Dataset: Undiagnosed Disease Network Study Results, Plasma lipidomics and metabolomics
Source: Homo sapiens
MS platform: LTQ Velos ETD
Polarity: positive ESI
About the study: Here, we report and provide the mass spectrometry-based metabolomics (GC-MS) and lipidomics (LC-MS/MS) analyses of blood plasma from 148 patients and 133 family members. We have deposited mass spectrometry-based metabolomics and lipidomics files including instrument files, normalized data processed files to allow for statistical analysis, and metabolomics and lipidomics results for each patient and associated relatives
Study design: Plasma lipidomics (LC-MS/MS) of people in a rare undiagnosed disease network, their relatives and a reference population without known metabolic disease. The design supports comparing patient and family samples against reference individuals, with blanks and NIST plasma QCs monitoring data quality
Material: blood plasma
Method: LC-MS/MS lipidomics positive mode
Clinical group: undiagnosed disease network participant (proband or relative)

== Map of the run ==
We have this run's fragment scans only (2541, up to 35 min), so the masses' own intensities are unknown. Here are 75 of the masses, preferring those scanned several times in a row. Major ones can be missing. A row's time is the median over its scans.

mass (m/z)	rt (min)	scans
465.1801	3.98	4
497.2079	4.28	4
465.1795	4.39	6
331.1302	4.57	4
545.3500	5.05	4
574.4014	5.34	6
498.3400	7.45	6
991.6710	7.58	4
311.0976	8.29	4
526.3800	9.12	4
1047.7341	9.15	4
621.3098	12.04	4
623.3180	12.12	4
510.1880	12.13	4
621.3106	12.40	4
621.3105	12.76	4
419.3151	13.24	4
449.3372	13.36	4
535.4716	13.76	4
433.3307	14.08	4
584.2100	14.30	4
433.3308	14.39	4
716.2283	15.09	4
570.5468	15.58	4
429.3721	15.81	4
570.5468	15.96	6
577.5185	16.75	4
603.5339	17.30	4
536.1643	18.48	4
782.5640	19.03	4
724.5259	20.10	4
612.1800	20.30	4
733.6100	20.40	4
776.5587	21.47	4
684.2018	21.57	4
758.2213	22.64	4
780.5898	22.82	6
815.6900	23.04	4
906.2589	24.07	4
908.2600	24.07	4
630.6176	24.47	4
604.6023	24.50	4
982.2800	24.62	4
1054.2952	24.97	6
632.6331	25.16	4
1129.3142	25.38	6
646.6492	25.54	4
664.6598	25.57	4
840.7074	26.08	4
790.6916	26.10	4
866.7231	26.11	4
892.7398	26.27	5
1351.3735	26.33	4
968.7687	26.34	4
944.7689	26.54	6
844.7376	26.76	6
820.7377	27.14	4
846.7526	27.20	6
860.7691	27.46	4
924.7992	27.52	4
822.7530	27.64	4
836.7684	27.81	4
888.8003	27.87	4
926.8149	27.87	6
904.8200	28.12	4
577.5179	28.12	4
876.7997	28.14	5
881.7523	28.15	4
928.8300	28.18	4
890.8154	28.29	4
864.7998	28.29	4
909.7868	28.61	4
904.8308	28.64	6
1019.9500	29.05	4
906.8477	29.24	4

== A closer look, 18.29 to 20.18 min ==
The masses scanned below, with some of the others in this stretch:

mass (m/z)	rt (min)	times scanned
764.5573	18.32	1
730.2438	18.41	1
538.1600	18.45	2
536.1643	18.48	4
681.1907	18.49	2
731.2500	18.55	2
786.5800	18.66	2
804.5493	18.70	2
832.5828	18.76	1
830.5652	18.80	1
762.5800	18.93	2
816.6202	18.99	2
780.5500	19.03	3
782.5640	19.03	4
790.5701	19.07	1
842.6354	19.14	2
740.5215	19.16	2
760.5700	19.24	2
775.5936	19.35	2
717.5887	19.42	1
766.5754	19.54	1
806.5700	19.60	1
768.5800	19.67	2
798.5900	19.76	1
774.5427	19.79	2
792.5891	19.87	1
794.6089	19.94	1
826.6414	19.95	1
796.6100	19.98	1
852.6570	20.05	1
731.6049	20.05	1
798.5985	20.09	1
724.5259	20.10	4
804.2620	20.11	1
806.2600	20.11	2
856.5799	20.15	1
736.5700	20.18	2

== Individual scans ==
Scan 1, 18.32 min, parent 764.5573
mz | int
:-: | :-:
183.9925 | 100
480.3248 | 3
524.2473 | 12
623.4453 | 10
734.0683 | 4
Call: Likely the lipid PC 36:4 (C44H80NO8P, [M+H-H2O]+). A better scan would help confirm this. (p = 0.72).
Fragment ions:
  183.9925 = C7H5O4P+•
  623.4453 = C36H64O6P+

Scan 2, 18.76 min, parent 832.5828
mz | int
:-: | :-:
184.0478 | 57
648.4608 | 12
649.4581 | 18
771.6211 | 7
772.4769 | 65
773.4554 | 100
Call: Tentative composition C48H83NO8P+. A better scan would help confirm this. Some main peaks are unassigned, so the spectrum may be mixed.

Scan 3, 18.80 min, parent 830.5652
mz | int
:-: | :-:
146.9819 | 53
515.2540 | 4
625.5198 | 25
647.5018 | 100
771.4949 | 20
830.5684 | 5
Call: Likely formula C46H82NO8P ([M+Na]+, ion C46H82NNaO8P+). (p = 0.78). Likely class: Glycerophospholipids.
Fragment ions:
  146.9819 = C2H5NaO4P+
  515.2540 = C27H41NaO6P+
  625.5198 = C41H69O4+
  771.4949 = C43H73NaO8P+ loss of C3H9N
  830.5684 = precursor

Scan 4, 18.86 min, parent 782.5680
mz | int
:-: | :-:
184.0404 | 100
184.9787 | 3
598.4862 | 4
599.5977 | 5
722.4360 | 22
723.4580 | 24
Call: Tentative composition C44H81NO8P+.

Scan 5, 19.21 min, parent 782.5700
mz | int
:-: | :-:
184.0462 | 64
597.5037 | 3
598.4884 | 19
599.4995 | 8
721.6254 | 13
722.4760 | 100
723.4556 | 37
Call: Tentative composition C44H81NO8P+. Some main peaks are unassigned, so the spectrum may be mixed.

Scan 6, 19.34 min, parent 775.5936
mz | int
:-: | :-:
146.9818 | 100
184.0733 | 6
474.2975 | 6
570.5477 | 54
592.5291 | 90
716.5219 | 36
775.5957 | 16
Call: Tentative composition C42H84N2O8P+. (p = 0.79). Likely class: Glycerophospholipids. A better scan would help confirm this.
Fragment ions:
  184.0733 = C5H15NO4P+
  474.2975 = C24H45NO6P+
  592.5291 = C37H70NO4+
  716.5219 = C39H75NO8P+ loss of C3H9N
  775.5957 = precursor

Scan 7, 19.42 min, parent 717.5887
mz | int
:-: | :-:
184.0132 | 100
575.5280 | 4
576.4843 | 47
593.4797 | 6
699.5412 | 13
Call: Likely the lipid SM 35:1;O2 (C40H81N2O6P, [M+H]+). (p = 0.74).
Fragment ions:
  575.5280 = C33H72N2O3P+

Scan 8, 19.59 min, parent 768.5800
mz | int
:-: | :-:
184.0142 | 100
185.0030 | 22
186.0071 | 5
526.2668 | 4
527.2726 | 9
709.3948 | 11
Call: Tentative composition C44H81NO7P+. What was isolated is the M+2 isotope of that ion.

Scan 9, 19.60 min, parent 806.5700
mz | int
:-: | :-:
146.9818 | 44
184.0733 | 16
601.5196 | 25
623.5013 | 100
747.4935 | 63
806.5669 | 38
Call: Likely the lipid PC 36:3 (C44H82NO8P, [M+Na]+). (p = 0.84).
Fragment ions:
  146.9818 = C2H5NaO4P+
  601.5196 = C39H69O4+
  747.4935 = C41H73NaO8P+ loss of C3H9N
  806.5669 = precursor

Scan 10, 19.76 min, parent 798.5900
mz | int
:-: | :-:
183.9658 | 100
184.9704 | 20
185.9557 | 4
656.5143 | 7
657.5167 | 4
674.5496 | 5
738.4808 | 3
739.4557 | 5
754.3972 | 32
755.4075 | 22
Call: Tentative composition C45H83NO8P+. What was isolated is the M+2 isotope of that ion.

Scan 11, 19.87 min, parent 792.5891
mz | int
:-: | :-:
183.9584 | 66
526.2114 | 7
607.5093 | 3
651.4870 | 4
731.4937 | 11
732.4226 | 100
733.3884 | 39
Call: Tentative composition C46H83NO7P+. A better scan would help confirm this. Some main peaks are unassigned, so the spectrum may be mixed.

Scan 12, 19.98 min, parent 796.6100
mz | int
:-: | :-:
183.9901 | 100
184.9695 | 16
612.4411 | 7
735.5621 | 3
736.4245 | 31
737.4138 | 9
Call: Tentative composition C46H85NO7P+. What was isolated is the M+2 isotope of that ion.

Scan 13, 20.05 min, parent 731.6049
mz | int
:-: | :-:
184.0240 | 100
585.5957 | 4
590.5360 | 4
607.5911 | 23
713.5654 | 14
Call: Tentative composition C41H84N2O6P+.

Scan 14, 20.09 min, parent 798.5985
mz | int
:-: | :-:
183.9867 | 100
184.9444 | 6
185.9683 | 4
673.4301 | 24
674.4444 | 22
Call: The ion is C45H85NO8P+. A better scan would help confirm this.

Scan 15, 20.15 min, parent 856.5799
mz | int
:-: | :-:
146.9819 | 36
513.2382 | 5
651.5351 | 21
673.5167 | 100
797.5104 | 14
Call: A weak lead: PC 40:6, C48H84NO8P, [M+Na]+. (p = 0.61).
Fragment ions:
  146.9819 = C2H5NaO4P+
  513.2382 = C27H39NaO6P+
  797.5104 = C45H75NaO8P+ loss of C3H9N

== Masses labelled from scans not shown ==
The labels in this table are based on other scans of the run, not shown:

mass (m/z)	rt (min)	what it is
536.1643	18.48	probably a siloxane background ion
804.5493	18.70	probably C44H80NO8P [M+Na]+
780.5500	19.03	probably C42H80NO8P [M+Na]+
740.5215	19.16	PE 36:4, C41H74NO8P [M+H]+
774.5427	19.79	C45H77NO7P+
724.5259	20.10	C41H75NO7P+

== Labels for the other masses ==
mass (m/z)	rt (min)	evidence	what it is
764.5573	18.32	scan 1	likely PC 36:4, C44H80NO8P [M+H-H2O]+
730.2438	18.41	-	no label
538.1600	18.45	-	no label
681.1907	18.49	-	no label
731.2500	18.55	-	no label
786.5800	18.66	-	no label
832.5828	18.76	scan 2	tentatively C48H83NO8P+ (the spectrum may be mixed)
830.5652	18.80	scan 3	probably C46H82NO8P [M+Na]+
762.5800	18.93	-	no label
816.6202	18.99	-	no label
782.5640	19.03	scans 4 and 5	tentatively C44H81NO8P+
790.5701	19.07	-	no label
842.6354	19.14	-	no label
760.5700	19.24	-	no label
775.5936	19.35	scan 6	tentatively C42H84N2O8P+
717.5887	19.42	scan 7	likely SM 35:1;O2, C40H81N2O6P [M+H]+
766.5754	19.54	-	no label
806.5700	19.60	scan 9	likely PC 36:3, C44H82NO8P [M+Na]+
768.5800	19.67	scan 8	perhaps an isotope peak of C44H81NO7P+
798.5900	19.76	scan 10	perhaps an isotope peak of C45H83NO8P+
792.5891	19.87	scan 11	tentatively C46H83NO7P+ (the spectrum may be mixed)
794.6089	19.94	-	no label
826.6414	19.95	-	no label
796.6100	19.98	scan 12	perhaps an isotope peak of C46H85NO7P+
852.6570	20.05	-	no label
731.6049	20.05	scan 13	tentatively C41H84N2O6P+
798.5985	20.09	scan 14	probably C45H85NO8P+
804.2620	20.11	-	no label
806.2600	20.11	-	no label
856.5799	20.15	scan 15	tentatively PC 40:6, C48H84NO8P [M+Na]+
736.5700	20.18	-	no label